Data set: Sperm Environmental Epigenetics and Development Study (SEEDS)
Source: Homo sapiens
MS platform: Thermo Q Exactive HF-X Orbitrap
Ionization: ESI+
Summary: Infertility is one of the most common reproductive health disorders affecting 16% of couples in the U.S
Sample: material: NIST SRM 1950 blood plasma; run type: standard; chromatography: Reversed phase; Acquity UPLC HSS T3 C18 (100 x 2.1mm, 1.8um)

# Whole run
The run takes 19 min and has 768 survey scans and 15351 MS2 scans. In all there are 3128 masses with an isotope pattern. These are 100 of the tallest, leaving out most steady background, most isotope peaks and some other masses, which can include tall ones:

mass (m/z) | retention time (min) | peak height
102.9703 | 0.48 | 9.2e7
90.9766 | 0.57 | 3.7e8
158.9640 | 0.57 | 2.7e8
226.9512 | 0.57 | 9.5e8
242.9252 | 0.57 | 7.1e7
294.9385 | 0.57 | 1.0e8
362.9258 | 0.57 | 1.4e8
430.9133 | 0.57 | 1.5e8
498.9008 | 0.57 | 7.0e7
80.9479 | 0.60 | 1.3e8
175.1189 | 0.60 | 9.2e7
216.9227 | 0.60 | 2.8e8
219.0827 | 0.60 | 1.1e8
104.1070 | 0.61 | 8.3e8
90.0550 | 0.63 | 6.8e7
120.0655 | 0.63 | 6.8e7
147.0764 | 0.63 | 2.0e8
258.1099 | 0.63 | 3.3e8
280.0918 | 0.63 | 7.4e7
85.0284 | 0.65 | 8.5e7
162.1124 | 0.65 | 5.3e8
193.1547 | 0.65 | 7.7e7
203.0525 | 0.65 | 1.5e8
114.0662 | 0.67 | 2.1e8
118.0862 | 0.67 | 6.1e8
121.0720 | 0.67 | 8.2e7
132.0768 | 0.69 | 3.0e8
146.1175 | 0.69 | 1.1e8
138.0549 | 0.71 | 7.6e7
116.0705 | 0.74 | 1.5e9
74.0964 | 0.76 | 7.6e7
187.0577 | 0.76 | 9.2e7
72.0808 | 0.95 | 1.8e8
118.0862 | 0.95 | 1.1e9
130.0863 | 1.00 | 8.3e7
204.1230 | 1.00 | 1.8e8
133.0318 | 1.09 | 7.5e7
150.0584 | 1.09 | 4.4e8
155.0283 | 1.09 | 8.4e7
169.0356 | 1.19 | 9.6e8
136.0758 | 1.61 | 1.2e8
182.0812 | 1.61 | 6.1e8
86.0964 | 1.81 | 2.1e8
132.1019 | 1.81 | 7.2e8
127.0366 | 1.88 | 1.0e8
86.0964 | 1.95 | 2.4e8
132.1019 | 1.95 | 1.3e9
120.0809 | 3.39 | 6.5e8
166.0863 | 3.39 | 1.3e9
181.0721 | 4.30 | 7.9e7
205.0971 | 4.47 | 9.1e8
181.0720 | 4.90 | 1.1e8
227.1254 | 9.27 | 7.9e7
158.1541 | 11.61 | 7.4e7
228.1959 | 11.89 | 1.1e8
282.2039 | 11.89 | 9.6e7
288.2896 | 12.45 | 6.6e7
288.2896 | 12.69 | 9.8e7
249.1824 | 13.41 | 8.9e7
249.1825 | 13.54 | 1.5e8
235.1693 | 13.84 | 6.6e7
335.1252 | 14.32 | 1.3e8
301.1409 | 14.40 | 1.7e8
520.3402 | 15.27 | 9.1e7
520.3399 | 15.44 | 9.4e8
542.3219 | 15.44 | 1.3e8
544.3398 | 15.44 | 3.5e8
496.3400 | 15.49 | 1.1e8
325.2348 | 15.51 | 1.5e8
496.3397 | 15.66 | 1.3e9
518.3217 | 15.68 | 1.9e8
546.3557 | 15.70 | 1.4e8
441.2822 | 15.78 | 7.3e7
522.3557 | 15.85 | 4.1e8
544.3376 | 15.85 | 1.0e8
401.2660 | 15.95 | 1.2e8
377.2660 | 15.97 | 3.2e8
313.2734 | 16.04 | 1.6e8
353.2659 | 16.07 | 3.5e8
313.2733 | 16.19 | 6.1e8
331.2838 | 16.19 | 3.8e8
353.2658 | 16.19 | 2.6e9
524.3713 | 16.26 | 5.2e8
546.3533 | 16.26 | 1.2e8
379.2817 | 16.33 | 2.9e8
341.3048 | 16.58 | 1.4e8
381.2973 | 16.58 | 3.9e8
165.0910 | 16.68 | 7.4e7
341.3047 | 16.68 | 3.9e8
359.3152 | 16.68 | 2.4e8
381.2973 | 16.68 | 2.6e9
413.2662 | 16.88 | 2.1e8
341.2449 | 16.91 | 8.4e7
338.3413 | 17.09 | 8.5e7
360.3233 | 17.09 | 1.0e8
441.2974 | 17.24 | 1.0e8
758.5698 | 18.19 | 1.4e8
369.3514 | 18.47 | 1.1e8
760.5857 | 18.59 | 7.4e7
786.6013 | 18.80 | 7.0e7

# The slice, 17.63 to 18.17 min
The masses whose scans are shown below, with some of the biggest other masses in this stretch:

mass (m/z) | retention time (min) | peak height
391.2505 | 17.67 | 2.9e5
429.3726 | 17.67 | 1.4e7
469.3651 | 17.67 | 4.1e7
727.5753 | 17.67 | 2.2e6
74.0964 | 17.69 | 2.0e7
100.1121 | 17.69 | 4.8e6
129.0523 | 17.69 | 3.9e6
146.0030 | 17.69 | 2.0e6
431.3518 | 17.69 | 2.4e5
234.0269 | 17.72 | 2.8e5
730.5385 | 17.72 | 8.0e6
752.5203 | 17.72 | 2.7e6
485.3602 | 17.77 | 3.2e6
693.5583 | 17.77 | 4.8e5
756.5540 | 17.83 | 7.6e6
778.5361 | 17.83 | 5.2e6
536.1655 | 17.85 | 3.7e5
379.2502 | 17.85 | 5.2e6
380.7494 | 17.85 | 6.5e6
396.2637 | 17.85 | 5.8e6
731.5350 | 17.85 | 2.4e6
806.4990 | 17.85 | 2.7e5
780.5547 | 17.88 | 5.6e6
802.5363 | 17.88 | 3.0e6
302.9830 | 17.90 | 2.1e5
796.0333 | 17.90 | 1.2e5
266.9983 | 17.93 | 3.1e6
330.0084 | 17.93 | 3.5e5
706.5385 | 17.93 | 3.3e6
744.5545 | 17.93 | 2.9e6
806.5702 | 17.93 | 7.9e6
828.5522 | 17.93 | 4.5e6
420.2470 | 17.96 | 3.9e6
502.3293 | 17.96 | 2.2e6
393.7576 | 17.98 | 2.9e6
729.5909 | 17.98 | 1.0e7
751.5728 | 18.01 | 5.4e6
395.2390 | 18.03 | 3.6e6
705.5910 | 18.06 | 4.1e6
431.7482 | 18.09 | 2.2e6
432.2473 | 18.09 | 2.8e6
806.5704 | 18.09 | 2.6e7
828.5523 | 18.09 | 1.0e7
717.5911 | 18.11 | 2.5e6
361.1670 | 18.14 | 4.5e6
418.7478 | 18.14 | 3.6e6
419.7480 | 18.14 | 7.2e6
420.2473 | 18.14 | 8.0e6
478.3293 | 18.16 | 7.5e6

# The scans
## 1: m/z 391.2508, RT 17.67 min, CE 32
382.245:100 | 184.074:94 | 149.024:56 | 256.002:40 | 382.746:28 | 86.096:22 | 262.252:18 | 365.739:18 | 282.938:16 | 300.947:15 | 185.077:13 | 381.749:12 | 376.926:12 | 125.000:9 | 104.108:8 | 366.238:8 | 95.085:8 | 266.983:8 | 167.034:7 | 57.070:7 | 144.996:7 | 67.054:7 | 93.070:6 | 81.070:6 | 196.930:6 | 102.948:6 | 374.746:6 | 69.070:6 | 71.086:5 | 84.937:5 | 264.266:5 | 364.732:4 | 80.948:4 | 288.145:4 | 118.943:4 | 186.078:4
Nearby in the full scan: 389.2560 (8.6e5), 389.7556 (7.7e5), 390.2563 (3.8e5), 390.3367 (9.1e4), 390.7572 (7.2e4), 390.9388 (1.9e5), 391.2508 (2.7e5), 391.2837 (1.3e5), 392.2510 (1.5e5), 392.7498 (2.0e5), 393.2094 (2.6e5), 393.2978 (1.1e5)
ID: By mass alone: 95.085 C7H11+, 93.070 C7H9+, 86.096 C5H12N+, 81.070 C6H9+, 71.086 C5H11+, 69.070 C5H9+, 67.054 C5H7+, 57.070 C4H9+. The spectrum may be mixed.

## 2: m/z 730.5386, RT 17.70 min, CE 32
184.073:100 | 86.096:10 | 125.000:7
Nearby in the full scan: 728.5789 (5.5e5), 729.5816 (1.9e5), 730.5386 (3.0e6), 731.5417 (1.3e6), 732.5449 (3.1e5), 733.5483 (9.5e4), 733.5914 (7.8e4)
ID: Fragments are those of a phosphatidylcholine. Mass fits PC 32:2, C40H76NO8P, as [M+H]+. Only the total of carbons and double bonds is known.
Annotated peaks: m/z 86.096 C5H12N+; m/z 125.000 C2H6O4P+; m/z 184.073 C5H15NO4P+

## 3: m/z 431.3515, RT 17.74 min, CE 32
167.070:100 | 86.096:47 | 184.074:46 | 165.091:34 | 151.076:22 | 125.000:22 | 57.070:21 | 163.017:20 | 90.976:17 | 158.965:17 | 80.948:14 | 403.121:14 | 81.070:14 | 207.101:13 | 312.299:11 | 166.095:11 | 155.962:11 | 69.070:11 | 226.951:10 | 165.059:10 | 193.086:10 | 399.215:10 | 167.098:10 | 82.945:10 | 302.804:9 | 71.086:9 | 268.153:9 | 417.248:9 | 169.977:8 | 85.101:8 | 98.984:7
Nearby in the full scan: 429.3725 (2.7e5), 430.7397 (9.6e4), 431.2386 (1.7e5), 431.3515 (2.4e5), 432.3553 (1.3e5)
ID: By mass alone: 165.091 C10H13O2+, 151.076 C9H11O2+, 86.096 C5H12N+, 85.101 C6H13+, 81.070 C6H9+, 71.086 C5H11+, 69.070 C5H9+, 57.070 C4H9+. The spectrum may be mixed.

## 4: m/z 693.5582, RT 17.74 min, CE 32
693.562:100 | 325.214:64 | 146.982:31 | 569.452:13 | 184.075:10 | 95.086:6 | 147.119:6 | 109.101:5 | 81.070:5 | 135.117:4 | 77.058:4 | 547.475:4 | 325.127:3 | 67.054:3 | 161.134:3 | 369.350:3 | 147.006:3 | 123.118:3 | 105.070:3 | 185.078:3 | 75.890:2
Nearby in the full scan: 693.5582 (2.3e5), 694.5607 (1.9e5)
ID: By mass alone: 135.117 C10H15+, 109.101 C8H13+, 81.070 C6H9+, 67.054 C5H7+.

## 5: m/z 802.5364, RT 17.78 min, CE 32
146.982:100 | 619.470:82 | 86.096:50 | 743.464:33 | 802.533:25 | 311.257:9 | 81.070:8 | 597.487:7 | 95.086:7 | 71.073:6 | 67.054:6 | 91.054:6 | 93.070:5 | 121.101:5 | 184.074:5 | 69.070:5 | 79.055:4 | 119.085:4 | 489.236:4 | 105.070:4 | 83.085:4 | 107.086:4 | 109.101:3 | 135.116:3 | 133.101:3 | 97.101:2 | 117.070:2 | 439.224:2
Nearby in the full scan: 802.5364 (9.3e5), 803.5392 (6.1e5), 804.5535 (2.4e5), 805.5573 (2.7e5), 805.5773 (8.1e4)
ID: Lipid PC 36:5 (C44H78NO8P, [M+Na]+); chains and positions are not fixed.
Annotated peaks: m/z 67.054 C5H7+; m/z 69.070 C5H9+; m/z 79.055 C6H7+; m/z 81.070 C6H9+; m/z 86.096 C5H12N+; m/z 91.054 C7H7+; m/z 93.070 C7H9+; m/z 95.086 C7H11+; m/z 105.070 C8H9+; m/z 119.085 C9H11+; m/z 121.101 C9H13+; m/z 146.982 C2H5NaO4P+; m/z 311.257 C19H35O3+; m/z 743.464 C41H69NaO8P+ (loss of C3H9N); m/z 802.533 C44H78NNaO8P+ (precursor)

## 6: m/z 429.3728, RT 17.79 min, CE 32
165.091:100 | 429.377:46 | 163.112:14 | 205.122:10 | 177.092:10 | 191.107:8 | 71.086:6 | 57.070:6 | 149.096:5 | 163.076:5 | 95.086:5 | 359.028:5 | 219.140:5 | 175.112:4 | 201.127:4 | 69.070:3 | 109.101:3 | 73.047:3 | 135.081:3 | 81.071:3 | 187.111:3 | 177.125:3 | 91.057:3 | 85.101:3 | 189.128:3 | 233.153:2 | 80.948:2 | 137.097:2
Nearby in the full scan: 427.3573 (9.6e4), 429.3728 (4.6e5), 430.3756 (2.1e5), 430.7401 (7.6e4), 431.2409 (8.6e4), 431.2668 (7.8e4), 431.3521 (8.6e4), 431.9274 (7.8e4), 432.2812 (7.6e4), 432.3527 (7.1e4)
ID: The ion is C29H49O2+. Class: Prenol lipids.
Annotated peaks: m/z 57.070 C4H9+; m/z 71.086 C5H11+; m/z 95.086 C7H11+; m/z 149.096 C10H13O+; m/z 163.076 C10H11O2+; m/z 163.112 C11H15O+; m/z 165.091 C10H13O2+; m/z 175.112 C12H15O+; m/z 177.092 C11H13O2+; m/z 191.107 C12H15O2+; m/z 205.122 C13H17O2+; m/z 429.377 C29H49O2+ (precursor)
Candidates for C29H48O2 [M+H]+, with the chance of each: 0.26 Cc1c(C)c2c(c(C)c1O)CCC(C)(C=CCC(C)CCCC(C)CCCC(C)C)O2; 0.74 not listed

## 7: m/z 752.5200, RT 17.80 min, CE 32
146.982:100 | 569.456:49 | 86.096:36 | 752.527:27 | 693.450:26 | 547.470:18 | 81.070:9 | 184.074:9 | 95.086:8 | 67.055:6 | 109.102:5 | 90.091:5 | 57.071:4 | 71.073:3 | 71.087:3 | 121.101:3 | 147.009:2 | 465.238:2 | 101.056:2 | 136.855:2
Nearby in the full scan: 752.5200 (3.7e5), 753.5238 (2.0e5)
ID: Elutes with scan 2, and together they fit one molecule, C40H76NO8P, as [M+H]+ there and [M+Na]+ here. That would make the ion C40H76NNaO8P+.
Annotated peaks: m/z 67.055 C5H7+; m/z 81.070 C6H9+; m/z 86.096 C5H12N+; m/z 90.091 C4H12NO+; m/z 95.086 C7H11+; m/z 109.102 C8H13+; m/z 146.982 C2H5NaO4P+; m/z 547.470 C33H64NaO4+; m/z 752.527 C40H76NNaO8P+ (precursor)

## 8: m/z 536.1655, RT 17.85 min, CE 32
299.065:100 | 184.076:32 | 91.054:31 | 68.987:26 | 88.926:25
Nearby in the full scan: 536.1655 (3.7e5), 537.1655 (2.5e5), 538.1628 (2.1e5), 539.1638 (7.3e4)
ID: Reads as siloxane background ion. A better scan would help confirm this.

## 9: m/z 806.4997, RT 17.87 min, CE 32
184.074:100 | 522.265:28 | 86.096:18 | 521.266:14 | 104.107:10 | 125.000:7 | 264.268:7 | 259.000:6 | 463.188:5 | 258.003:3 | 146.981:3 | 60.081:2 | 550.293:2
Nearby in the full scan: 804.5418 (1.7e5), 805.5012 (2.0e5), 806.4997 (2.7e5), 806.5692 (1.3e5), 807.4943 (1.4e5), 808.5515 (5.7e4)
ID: By mass alone: 104.107 C5H14NO+, 86.096 C5H12N+.

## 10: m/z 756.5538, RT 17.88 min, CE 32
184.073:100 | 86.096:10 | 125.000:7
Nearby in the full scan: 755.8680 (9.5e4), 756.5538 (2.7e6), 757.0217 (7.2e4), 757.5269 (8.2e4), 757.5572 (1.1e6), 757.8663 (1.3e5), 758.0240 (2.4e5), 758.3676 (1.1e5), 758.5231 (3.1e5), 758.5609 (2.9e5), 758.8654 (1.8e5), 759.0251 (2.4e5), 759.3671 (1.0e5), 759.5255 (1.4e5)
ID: phosphatidylcholine; PC 34:3; C42H78NO8P; [M+H]+. Only the total of carbons and double bonds is known.
Annotated peaks: m/z 86.096 C5H12N+; m/z 125.000 C2H6O4P+; m/z 184.073 C5H15NO4P+

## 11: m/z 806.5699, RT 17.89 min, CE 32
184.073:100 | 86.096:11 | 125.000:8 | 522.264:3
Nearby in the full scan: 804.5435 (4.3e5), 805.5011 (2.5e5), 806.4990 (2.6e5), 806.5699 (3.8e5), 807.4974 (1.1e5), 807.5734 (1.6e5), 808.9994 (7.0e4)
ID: PC 38:6, C46H80NO8P, [M+H]+; phosphatidylcholine by its class-specific fragments. Only the total of carbons and double bonds is known.
Annotated peaks: m/z 86.096 C5H12N+; m/z 125.000 C2H6O4P+; m/z 184.073 C5H15NO4P+

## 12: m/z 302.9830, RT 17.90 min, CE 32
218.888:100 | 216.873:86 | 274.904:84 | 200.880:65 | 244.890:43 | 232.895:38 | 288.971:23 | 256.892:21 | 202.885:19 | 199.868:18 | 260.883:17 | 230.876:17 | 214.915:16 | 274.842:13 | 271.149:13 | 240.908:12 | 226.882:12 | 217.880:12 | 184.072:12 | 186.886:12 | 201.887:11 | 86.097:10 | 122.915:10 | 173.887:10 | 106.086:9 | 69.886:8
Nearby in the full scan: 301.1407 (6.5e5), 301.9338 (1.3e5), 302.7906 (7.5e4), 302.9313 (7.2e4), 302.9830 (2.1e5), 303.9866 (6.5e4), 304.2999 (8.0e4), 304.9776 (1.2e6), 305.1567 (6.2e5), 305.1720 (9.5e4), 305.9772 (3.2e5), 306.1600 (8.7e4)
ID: Reads as inorganic or metal-containing ion.

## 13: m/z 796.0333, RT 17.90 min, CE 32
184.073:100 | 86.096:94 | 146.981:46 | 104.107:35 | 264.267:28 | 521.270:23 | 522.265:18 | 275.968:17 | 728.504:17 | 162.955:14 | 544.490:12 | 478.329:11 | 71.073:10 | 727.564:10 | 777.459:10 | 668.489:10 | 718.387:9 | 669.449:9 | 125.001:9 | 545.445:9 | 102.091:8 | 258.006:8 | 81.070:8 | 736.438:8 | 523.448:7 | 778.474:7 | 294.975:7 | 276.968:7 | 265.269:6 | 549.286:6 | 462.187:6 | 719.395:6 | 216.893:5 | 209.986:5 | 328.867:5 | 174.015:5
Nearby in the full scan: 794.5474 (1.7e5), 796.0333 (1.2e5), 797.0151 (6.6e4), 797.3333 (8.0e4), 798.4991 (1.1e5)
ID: By mass alone: 104.107 C5H14NO+, 102.091 C5H12NO+, 86.096 C5H12N+, 81.070 C6H9+.

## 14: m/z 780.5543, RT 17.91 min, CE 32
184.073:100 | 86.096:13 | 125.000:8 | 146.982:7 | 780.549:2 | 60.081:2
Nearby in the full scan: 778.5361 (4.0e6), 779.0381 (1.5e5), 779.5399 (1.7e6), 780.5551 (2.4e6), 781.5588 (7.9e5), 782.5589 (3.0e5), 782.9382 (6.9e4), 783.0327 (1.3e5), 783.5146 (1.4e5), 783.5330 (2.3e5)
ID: Comes out with scan 5, and the two masses fit one molecule, C44H78NO8P, as [M+Na]+ there and [M+H]+ here. The ion is then C44H79NO8P+.
Annotated peaks: m/z 86.096 C5H12N+; m/z 125.000 C2H6O4P+; m/z 184.073 C5H15NO4P+; m/z 780.549 C44H79NO8P+ (precursor)

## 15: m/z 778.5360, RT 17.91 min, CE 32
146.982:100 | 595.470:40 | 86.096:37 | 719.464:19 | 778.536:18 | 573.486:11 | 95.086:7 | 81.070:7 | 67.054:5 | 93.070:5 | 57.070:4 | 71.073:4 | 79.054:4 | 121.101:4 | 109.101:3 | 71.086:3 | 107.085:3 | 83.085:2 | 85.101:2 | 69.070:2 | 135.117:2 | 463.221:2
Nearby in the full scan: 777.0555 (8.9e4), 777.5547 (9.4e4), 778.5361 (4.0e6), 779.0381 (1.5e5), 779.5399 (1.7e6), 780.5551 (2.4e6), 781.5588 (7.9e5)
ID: Comes out with scan 10, and the two masses fit one molecule, C42H78NO8P, as [M+H]+ there and [M+Na]+ here. Lipid PC 34:3 (C42H78NO8P, [M+Na]+); chains and positions are not fixed.
Annotated peaks: m/z 57.070 C4H9+; m/z 67.054 C5H7+; m/z 81.070 C6H9+; m/z 86.096 C5H12N+; m/z 93.070 C7H9+; m/z 95.086 C7H11+; m/z 146.982 C2H5NaO4P+; m/z 719.464 C39H69NaO8P+ (loss of C3H9N); m/z 778.536 C42H78NNaO8P+ (precursor)

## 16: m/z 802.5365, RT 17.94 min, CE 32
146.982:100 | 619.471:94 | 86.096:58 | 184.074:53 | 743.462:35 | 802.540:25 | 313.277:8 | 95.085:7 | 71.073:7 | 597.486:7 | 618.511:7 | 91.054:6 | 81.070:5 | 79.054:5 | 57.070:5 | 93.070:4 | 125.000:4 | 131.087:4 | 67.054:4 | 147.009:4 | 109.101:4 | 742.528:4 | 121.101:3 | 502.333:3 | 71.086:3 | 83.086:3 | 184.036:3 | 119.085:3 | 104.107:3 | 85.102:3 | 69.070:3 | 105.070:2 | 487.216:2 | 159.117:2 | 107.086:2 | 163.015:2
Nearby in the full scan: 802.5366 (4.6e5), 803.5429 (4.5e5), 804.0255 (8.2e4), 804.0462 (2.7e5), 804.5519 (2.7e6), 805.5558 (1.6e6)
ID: Likely formula C44H78NO8P ([M+Na]+, ion C44H78NNaO8P+). Class: Glycerophospholipids.
Annotated peaks: m/z 57.070 C4H9+; m/z 67.054 C5H7+; m/z 79.054 C6H7+; m/z 81.070 C6H9+; m/z 86.096 C5H12N+; m/z 91.054 C7H7+; m/z 93.070 C7H9+; m/z 95.085 C7H11+; m/z 109.101 C8H13+; m/z 131.087 C10H11+; m/z 146.982 C2H5NaO4P+; m/z 743.462 C41H69NaO8P+ (loss of C3H9N); m/z 802.540 C44H78NNaO8P+ (precursor)

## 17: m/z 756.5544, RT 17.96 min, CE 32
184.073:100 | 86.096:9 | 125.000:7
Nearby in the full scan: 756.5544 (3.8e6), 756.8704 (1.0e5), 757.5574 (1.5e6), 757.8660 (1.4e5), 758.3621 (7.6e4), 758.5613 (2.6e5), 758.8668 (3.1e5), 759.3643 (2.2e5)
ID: Lipid PC 34:3 (C42H78NO8P, [M+H]+); chains and positions are not fixed.
Annotated peaks: m/z 86.096 C5H12N+; m/z 125.000 C2H6O4P+; m/z 184.073 C5H15NO4P+

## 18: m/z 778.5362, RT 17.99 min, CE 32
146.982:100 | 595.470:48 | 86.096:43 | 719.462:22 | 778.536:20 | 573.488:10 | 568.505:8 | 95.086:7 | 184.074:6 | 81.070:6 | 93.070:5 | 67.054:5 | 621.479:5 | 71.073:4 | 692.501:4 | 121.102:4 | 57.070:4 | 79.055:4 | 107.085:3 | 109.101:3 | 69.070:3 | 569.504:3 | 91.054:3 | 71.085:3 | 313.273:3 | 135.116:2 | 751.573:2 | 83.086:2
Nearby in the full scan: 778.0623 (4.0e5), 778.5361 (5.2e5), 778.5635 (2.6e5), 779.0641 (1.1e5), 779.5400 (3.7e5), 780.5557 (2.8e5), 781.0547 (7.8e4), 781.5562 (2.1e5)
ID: Appears at about the same time as scan 10, and the two masses fit one molecule, C42H78NO8P, as [M+H]+ there and [M+Na]+ here. So this ion is probably C42H78NNaO8P+.
Annotated peaks: m/z 67.054 C5H7+; m/z 81.070 C6H9+; m/z 86.096 C5H12N+; m/z 93.070 C7H9+; m/z 95.086 C7H11+; m/z 146.982 C2H5NaO4P+; m/z 568.505 C36H67NNaO2+; m/z 573.488 C37H65O4+; m/z 719.462 C39H69NaO8P+ (loss of C3H9N); m/z 778.536 C42H78NNaO8P+ (precursor)

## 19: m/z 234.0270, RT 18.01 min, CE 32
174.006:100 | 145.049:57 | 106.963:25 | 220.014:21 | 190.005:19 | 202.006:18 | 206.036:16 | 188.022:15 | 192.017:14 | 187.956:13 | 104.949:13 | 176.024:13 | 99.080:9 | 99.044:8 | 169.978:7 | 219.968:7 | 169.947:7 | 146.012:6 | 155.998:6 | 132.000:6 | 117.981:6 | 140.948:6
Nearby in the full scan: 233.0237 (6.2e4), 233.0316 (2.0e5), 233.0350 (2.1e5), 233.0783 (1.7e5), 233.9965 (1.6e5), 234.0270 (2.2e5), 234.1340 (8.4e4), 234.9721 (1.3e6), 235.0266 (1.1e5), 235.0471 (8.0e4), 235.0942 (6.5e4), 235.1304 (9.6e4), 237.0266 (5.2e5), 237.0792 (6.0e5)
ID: Candidate ion formulas, none certain: C6H9N3O5P+, score 0.19. Precursor loses C2H4O2 to 174.006. By mass alone: 99.044 C5H7O2+. The spectrum may be mixed.

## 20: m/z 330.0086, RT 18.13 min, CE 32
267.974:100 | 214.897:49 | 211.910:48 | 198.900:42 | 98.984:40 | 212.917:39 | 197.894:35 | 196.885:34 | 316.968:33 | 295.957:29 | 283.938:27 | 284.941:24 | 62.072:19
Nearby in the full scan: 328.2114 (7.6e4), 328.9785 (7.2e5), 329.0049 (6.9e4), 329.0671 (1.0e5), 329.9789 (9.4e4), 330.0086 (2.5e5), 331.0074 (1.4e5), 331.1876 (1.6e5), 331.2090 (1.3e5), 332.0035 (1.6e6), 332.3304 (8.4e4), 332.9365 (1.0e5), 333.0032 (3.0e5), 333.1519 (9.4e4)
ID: Reads as inorganic or metal-containing ion.

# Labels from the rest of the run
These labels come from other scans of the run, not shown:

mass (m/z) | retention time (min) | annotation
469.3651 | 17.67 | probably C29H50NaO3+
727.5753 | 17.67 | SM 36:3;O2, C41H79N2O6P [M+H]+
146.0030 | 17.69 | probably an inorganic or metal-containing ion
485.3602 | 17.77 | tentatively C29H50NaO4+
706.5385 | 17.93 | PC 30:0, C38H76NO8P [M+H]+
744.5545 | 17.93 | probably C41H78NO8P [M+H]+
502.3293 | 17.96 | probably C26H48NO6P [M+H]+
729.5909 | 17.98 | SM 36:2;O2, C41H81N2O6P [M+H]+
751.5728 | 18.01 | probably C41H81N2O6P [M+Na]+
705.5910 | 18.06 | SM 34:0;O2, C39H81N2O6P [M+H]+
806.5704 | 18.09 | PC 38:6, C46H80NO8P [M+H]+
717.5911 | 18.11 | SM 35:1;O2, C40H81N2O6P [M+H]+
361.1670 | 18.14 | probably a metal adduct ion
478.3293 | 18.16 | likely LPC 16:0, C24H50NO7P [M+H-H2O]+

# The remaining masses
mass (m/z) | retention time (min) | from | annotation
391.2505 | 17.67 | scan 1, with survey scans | probably an isotope peak of 389.2560
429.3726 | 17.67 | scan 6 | C29H49O2+
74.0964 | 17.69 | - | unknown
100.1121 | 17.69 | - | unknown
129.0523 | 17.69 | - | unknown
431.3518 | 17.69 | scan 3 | unknown
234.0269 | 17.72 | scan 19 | unknown
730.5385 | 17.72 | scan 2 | PC 32:2, C40H76NO8P [M+H]+
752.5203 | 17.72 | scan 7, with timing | probably [M+Na]+ of the molecule that gives 730.5385 (PC 32:2)
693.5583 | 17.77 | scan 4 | unknown
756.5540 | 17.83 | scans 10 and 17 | PC 34:3, C42H78NO8P [M+H]+
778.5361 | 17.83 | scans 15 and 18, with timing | probably [M+Na]+ of the molecule that gives 756.5540 (PC 34:3)
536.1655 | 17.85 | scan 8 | probably a siloxane background ion
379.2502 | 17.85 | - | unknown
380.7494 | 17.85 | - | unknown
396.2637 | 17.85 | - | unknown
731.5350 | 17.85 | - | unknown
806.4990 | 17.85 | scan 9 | unknown
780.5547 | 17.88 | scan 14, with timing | probably [M+H]+ of the molecule that gives 802.5363 (PC 36:5)
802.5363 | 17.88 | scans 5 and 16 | PC 36:5, C44H78NO8P [M+Na]+
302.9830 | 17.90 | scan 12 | probably an inorganic or metal-containing ion
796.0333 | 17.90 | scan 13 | unknown
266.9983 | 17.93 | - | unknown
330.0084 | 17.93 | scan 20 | probably an inorganic or metal-containing ion
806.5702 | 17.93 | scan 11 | PC 38:6, C46H80NO8P [M+H]+
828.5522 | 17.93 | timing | probably [M+Na]+ of the molecule that gives 806.5702 (PC 38:6)
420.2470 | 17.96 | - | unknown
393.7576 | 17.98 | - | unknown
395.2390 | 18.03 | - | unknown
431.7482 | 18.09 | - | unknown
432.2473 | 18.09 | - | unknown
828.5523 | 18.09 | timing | probably [M+Na]+ of the molecule that gives 806.5704 (PC 38:6)
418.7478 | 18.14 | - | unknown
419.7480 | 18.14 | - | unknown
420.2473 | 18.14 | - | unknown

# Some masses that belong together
- At 17.72 min, 2 masses probably come from one molecule, PC 32:2 (C40H76NO8P): 730.5385 [M+H]+ and 752.5203 [M+Na]+.
- At 17.83 min, 2 masses probably come from one molecule, PC 34:3 (C42H78NO8P): 756.5540 [M+H]+ and 778.5361 [M+Na]+.
- At 17.88 min, 2 masses probably come from one molecule, PC 36:5 (C44H78NO8P): 802.5363 [M+Na]+ and 780.5547 [M+H]+.
- At 17.93 min, 2 masses probably come from one molecule, PC 38:6 (C46H80NO8P): 806.5702 [M+H]+ and 828.5522 [M+Na]+.
- At 18.09 min, 2 masses probably come from one molecule, PC 38:6 (C46H80NO8P): 806.5704 [M+H]+ and 828.5523 [M+Na]+.